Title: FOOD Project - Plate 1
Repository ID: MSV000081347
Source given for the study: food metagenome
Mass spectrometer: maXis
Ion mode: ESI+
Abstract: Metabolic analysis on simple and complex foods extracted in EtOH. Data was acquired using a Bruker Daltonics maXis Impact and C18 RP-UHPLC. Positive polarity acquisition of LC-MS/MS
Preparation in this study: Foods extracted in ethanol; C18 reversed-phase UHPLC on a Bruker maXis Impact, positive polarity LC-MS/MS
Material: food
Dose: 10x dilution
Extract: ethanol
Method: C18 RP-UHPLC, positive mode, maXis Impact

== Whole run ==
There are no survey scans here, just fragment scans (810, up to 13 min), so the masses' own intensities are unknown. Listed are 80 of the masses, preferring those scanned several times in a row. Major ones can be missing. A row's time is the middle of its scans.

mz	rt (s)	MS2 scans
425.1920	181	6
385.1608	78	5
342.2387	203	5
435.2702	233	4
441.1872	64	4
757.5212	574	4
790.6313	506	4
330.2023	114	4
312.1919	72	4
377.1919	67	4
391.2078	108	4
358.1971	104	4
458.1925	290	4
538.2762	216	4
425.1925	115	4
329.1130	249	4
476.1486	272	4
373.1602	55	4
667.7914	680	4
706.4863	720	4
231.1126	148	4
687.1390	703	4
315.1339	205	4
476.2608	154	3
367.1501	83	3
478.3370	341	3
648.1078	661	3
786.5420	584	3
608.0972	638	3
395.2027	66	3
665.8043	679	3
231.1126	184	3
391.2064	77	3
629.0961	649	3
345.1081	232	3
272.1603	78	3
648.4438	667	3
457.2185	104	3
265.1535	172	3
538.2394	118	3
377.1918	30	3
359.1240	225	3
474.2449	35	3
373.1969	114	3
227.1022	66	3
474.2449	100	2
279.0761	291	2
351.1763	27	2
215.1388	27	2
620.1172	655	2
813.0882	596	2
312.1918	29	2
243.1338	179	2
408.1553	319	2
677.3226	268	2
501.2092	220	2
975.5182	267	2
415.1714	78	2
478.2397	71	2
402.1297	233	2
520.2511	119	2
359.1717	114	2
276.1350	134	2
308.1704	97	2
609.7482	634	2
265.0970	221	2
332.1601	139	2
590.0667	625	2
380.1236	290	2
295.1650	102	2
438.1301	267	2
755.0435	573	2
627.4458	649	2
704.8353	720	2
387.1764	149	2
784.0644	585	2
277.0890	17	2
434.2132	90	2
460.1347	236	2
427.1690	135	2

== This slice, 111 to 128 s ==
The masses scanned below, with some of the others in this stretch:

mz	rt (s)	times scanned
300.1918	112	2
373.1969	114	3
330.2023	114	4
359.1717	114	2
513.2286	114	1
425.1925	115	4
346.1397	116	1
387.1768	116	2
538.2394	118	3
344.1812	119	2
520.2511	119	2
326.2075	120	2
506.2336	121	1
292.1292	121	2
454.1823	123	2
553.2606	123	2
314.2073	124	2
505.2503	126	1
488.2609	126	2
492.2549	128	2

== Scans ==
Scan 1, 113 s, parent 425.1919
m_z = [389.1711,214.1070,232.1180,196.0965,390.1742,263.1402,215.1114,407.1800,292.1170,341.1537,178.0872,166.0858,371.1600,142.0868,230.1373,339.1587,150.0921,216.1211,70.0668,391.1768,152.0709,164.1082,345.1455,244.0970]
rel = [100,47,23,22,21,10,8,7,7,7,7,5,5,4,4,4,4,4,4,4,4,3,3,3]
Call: C20H29N2O8+; most likely C20H28N2O8 as [M+H]+. No structure assigned. Confidence 0.97.
Annotated peaks: 142.0868 C7H12NO2+; 166.0858 C9H12NO2+; 178.0872 C10H12NO2+; 196.0965 C10H14NO3+; 214.1070 C10H16NO4+; 232.1180 C10H18NO5+; 371.1600 C20H23N2O5+ loss of 3 H2O; 389.1711 C20H25N2O6+ loss of 2 H2O
Structure candidates for C20H28N2O8 [M+H]+, most likely first: O=C(O)C(Cc1ccccc1)NC(=O)C1CCCN1CC(=O)C(O)C(O)C(O)CO (in silico) 18%; O=C(O)C(Cc1ccccc1)NC(=O)C1CCCN1CC1(O)OC(CO)C(O)C1O (in silico) 6%; something else 76%

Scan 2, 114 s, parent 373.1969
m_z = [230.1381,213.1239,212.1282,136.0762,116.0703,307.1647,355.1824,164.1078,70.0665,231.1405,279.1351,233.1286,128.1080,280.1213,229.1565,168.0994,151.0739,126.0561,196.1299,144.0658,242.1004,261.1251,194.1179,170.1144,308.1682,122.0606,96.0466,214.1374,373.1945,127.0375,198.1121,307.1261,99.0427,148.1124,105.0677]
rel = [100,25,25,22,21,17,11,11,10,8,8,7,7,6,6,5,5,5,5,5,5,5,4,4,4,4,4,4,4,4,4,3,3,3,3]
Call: C17H29N2O7+; most likely C17H28N2O7 as [M+H]+. No structure assigned. Confidence 0.85.
Annotated peaks: 116.0703 C5H10NO2+; 122.0606 C7H8NO+; 128.1080 C7H14NO+; 136.0762 C8H10NO+; 144.0658 C6H10NO3+; 164.1078 C10H14NO+; 194.1179 C11H16NO2+; 212.1282 C11H18NO3+; 213.1239 C10H17N2O3+; 230.1381 C11H20NO4+; 307.1647 C16H23N2O4+; 373.1945 C17H29N2O7+ precursor

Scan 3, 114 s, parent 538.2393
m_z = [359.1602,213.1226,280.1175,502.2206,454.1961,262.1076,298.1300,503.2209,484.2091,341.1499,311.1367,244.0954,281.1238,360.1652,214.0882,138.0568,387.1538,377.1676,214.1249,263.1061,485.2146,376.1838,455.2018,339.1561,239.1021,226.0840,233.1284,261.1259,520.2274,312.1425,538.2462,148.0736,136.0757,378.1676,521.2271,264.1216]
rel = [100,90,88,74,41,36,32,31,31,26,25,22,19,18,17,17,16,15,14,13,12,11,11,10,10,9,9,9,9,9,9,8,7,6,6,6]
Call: C25H36N3O10+; most likely C25H35N3O10 as [M+H]+. No structure assigned. Confidence 0.92.
Annotated peaks: 136.0757 C8H10NO+; 213.1226 C10H17N2O3+; 233.1284 C13H17N2O2+; 239.1021 C11H15N2O4+; 262.1076 C14H16NO4+; 263.1061 C18H15O2+; 280.1175 C14H18NO5+; 311.1367 C15H21NO6+•; 339.1561 C16H23N2O6+; 341.1499 C19H21N2O4+; 359.1602 C19H23N2O5+; 376.1838 C16H28N2O8+•; 377.1676 C16H27NO9+•; 387.1538 C17H25NO9+•; 454.1961 C24H28N3O6+; 484.2091 C25H30N3O7+ loss of 3 H2O; 520.2274 C25H34N3O9+ loss of H2O; 538.2462 C25H36N3O10+ precursor
Structure candidates for C25H35N3O10 [M+H]+, most likely first: O=C(CNC(Cc1ccc(O)cc1)C(=O)N1CCCC1C(=O)N1CCCC1C(=O)O)C(O)C(O)C(O)CO (in silico) 21%; something else 79%

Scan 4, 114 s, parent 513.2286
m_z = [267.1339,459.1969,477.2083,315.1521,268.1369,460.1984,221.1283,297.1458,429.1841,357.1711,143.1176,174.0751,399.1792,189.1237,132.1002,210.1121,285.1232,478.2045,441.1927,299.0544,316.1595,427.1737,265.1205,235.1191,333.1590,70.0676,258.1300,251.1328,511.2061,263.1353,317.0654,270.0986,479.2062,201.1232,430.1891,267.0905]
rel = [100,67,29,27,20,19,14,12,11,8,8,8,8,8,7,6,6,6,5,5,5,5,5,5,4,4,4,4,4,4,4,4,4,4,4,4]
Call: C20H37N2O13+; most likely C20H36N2O13 as [M+H]+. No structure assigned. Confidence 0.76.
Annotated peaks: 143.1176 C7H15N2O+; 189.1237 C8H17N2O3+; 210.1121 C11H16NO3+; 221.1283 C12H17N2O2+; 267.1339 C13H19N2O4+; 316.1595 C11H26NO9+; 459.1969 C20H31N2O10+ loss of 3 H2O; 477.2083 C20H33N2O11+ loss of 2 H2O

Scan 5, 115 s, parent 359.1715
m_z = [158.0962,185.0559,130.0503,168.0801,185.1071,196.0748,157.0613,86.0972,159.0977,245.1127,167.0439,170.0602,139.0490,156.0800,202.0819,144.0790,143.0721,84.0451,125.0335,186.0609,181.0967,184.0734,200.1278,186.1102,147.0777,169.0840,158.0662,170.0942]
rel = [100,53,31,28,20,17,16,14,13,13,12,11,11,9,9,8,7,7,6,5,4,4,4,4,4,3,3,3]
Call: C18H23N4O4+; most likely C18H22N4O4 as [M+H]+. No structure assigned. Confidence 0.97.
Annotated peaks: 84.0451 C4H6NO+; 86.0972 C5H12N+; 130.0503 C5H8NO3+; 156.0800 C11H10N+; 157.0613 C6H9N2O3+; 158.0962 C11H12N+; 168.0801 C12H10N+; 170.0602 C11H8NO+; 181.0967 C9H13N2O2+; 185.0559 C7H9N2O4+; 185.1071 C12H13N2+; 200.1278 C10H18NO3+; 202.0819 C7H12N3O4+
Structure candidates for C18H22N4O4 [M+H]+, most likely first: CC1NC(C(=O)NC(CCC(N)=O)C(=O)O)Cc2c1[nH]c1ccccc21 (in silico) 18%; something else 82%

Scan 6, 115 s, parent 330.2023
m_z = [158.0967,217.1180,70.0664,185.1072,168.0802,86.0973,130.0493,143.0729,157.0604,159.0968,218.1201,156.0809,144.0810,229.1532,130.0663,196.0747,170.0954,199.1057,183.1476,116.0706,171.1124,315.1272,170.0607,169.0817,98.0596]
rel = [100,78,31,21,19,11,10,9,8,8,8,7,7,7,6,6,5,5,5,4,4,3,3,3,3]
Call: [M+H]+ of C15H27N3O5; a weak lead is Ile-Pro-Thr, CCC(C)C(N)C(=O)N1CCCC1C(=O)NC(C(=O)O)C(C)O or something close to it. Confidence 0.51.
Annotated peaks: 86.0973 C5H12N+; 130.0493 C5H8NO3+; 144.0810 C10H10N+; 156.0809 C11H10N+; 157.0604 C6H9N2O3+; 158.0967 C11H12N+; 168.0802 C12H10N+; 185.1072 C12H13N2+; 217.1180 C9H17N2O4+

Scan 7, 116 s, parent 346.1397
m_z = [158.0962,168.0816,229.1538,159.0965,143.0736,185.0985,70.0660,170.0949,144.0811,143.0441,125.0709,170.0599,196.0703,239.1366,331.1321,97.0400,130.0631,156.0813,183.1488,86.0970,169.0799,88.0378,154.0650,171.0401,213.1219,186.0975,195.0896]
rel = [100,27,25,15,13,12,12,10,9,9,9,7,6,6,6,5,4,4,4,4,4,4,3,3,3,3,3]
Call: C17H20N3O5+; most likely C17H19N3O5 as [M+H]+. No structure assigned. Confidence 0.92.
Annotated peaks: 70.0660 C4H8N+; 97.0400 C4H5N2O+; 125.0709 C6H9N2O+; 143.0736 C10H9N+•; 144.0811 C10H10N+; 156.0813 C11H10N+; 158.0962 C11H12N+; 168.0816 C12H10N+; 170.0599 C11H8NO+
Structure candidates for C17H19N3O5 [M+H]+, most likely first: CC1NC(C(=O)NC(CC(=O)O)C(=O)O)Cc2c1[nH]c1ccccc21 (in silico) 22%; something else 78%

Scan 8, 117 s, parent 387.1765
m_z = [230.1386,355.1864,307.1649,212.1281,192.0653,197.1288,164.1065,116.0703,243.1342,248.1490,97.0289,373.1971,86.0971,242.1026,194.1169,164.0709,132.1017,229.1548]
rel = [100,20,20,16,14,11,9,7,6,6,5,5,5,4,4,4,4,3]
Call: Fragments with one fitting formula: 116.0703 C5H10NO2+, 97.0289 C5H5O2+. Candidate ion formulas, none certain: C17H27N2O8+, score 0.19. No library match.

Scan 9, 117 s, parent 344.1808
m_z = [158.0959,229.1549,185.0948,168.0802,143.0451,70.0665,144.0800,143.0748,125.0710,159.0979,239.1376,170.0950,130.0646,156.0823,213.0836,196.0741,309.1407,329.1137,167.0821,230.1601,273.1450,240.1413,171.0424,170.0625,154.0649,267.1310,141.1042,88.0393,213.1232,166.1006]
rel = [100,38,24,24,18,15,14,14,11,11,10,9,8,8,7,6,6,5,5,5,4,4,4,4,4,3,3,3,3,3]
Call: C15H26N3O6+; most likely C15H25N3O6 as [M+H]+. No structure assigned. Confidence 0.95.
Annotated peaks: 125.0710 C6H9N2O+; 130.0646 C9H8N+; 143.0451 C5H7N2O3+; 144.0800 C10H10N+; 158.0959 C11H12N+; 167.0821 C8H11N2O2+; 168.0802 C12H10N+; 185.0948 C11H11N3+•; 229.1549 C11H21N2O3+; 273.1450 C12H21N2O5+ loss of C3H5NO

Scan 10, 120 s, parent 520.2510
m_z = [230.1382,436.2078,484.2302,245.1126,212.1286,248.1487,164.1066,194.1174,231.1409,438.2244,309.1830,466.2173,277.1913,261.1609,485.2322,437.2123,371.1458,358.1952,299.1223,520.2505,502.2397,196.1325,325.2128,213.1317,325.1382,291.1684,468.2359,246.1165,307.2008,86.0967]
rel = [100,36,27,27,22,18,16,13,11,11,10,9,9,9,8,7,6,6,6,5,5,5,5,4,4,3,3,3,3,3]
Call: C22H38N3O11+; most likely C22H37N3O11 as [M+H]+. No structure assigned. Confidence 0.76.
Annotated peaks: 164.1066 C10H14NO+; 194.1174 C11H16NO2+; 196.1325 C11H18NO2+; 212.1286 C11H18NO3+; 230.1382 C11H20NO4+; 245.1126 C10H17N2O5+; 248.1487 C11H22NO5+; 277.1913 C16H25N2O2+; 325.2128 C17H29N2O4+; 371.1458 C16H23N2O8+; 436.2078 C21H30N3O7+; 438.2244 C21H32N3O7+; 466.2173 C22H32N3O8+ loss of 3 H2O; 484.2302 C22H34N3O9+ loss of 2 H2O; 502.2397 C22H36N3O10+ loss of H2O; 520.2505 C22H38N3O11+ precursor

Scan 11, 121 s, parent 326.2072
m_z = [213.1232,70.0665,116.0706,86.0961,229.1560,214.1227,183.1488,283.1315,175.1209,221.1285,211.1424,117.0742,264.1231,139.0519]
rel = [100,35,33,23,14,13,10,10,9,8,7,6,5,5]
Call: [M+H]+ of C16H27N3O4; a weak lead is Ile-Pro-Pro, CCC(C)C(N)C(=O)N1CCCC1C(=O)N1CCCC1C(=O)O or something close to it. Confidence 0.52. Likely class: Polypeptides.
Annotated peaks: 86.0961 C5H12N+; 116.0706 C5H10NO2+; 183.1488 C10H19N2O+; 213.1232 C10H17N2O3+; 214.1227 C14H16NO+; 221.1285 C12H17N2O2+
Structure candidates for C16H27N3O4 [M+H]+, most likely first: Ile-Pro-Pro, CCC(C)C(N)C(=O)N1CCCC1C(=O)N1CCCC1C(=O)O 18%; Leu-Pro-Pro, CC(C)CC(N)C(=O)N1CCCC1C(=O)N1CCCC1C(=O)O 18%; something else 64%

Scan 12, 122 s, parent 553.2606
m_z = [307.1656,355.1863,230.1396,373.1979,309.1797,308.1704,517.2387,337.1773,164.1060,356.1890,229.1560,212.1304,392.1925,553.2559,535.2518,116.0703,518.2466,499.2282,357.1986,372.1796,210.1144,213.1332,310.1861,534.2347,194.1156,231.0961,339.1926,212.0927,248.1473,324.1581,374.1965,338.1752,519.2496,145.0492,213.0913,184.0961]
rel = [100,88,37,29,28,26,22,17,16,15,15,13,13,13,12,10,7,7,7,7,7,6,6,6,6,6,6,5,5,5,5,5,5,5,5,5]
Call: Precursor loses H2O to 535.2518, C6H12O6 to 373.1979, C12H20O10 to 229.1560. Fragments with one fitting formula: 116.0703 C5H10NO2+. No formula scored well. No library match.

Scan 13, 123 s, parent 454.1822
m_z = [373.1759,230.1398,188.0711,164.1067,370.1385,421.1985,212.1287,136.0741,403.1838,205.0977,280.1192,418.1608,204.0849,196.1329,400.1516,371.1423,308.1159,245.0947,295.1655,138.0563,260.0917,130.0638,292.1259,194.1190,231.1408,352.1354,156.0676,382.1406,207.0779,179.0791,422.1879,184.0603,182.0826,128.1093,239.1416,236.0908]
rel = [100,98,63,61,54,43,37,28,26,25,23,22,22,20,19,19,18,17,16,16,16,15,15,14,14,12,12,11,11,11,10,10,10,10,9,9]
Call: Precursor loses 2 H2O to 418.1608, 3 H2O to 400.1516. Fragments with one fitting formula: 164.1067 C10H14NO+. No formula scored well. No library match.

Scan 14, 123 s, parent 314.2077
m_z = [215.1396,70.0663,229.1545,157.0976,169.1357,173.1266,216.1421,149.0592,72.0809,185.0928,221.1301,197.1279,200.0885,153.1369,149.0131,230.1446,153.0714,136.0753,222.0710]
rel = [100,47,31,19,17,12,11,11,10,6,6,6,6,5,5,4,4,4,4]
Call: C15H28N3O4+; most likely C15H27N3O4 as [M+H]+. No structure assigned. Confidence 0.96.
Annotated peaks: 72.0809 C4H10N+; 136.0753 C8H10NO+; 149.0592 C9H9O2+; 157.0976 C7H13N2O2+; 185.0928 C8H13N2O3+; 197.1279 C10H17N2O2+; 215.1396 C10H19N2O3+ loss of C5H9NO; 229.1545 C11H21N2O3+ loss of C4H7NO
Structure candidates for C15H27N3O4 [M+H]+, most likely first: Val-Pro-Val, CC(C)C(N)C(=O)N1CCCC1C(=O)NC(C(=O)O)C(C)C 22%; Pro-Val-Val, CC(C)C(NC(=O)C(NC(=O)C1CCCN1)C(C)C)C(=O)O 6%; something else 72%

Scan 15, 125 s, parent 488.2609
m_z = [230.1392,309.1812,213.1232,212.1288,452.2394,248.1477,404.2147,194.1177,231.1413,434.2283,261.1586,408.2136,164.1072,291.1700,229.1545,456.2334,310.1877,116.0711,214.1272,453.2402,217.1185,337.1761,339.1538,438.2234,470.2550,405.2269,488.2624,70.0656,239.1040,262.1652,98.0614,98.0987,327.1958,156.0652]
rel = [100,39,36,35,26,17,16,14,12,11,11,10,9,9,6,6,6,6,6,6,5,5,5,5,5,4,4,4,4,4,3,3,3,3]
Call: C22H38N3O9+; most likely C22H37N3O9 as [M+H]+. No structure assigned. Confidence 0.93.
Annotated peaks: 116.0711 C5H10NO2+; 164.1072 C10H14NO+; 194.1177 C11H16NO2+; 212.1288 C11H18NO3+; 213.1232 C10H17N2O3+; 217.1185 C9H17N2O4+; 229.1545 C11H21N2O3+; 230.1392 C11H20NO4+; 291.1700 C16H23N2O3+; 309.1812 C16H25N2O4+; 337.1761 C17H25N2O5+; 404.2147 C18H32N2O8+•; 408.2136 C20H30N3O6+; 434.2283 C22H32N3O6+ loss of 3 H2O; 438.2234 C21H32N3O7+; 452.2394 C22H34N3O7+ loss of 2 H2O; 456.2334 C21H34N3O8+ loss of CH4O; 488.2624 C22H38N3O9+ precursor
Structure candidates for C22H37N3O9 [M+H]+, most likely first: CC(C)CC(NCC(=O)C(O)C(O)C(O)CO)C(=O)N1CCCC1C(=O)N1CCCC1C(=O)O (in silico) 10%; CCC(C)C(NCC(=O)C(O)C(O)C(O)CO)C(=O)N1CCCC1C(=O)N1CCCC1C(=O)O (in silico) 6%; something else 84%

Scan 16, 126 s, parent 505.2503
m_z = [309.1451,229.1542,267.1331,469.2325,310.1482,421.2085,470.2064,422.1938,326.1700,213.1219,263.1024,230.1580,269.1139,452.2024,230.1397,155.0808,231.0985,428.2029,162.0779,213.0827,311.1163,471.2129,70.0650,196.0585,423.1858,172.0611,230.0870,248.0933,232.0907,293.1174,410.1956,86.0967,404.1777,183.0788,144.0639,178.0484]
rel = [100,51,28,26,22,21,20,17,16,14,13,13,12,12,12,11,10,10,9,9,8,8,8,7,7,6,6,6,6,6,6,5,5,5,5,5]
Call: Best ion formula, uncertain: C21H37N4O10+. Confidence 0.77.
Annotated peaks: 70.0650 C4H8N+; 86.0967 C5H12N+; 155.0808 C7H11N2O2+; 172.0611 C7H10NO4+; 213.0827 C4H13N4O6+; 229.1542 C11H21N2O3+; 230.0870 C6H16NO8+; 230.1397 C11H20NO4+; 231.0985 C9H15N2O5+; 263.1024 C13H15N2O4+; 267.1331 C13H19N2O4+; 269.1139 C12H17N2O5+; 309.1451 C15H21N2O5+; 422.1938 C20H28N3O7+; 428.2029 C19H30N3O8+ loss of C2H7NO2; 452.2024 C21H30N3O8+ loss of 2 H2O + NH3

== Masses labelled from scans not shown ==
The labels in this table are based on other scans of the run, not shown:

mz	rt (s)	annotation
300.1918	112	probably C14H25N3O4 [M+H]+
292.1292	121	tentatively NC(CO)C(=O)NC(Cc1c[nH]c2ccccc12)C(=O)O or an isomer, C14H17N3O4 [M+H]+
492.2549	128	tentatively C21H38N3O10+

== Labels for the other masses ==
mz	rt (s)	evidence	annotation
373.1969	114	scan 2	probably C17H28N2O7 [M+H]+
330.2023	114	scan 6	tentatively Ile-Pro-Thr or an isomer, C15H27N3O5 [M+H]+
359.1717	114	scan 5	probably C18H22N4O4 [M+H]+
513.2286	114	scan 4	probably C20H36N2O13 [M+H]+
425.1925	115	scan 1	probably C20H28N2O8 [M+H]+
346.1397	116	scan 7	probably C17H19N3O5 [M+H]+
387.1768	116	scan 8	not assigned
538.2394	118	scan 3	probably C25H35N3O10 [M+H]+
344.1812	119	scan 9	probably C15H25N3O6 [M+H]+
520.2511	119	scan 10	probably C22H37N3O11 [M+H]+
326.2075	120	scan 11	tentatively Ile-Pro-Pro or an isomer, C16H27N3O4 [M+H]+
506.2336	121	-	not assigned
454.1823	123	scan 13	not assigned
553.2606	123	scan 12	not assigned
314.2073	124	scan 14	probably C15H27N3O4 [M+H]+
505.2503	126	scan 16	tentatively C21H37N4O10+
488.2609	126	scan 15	probably C22H37N3O9 [M+H]+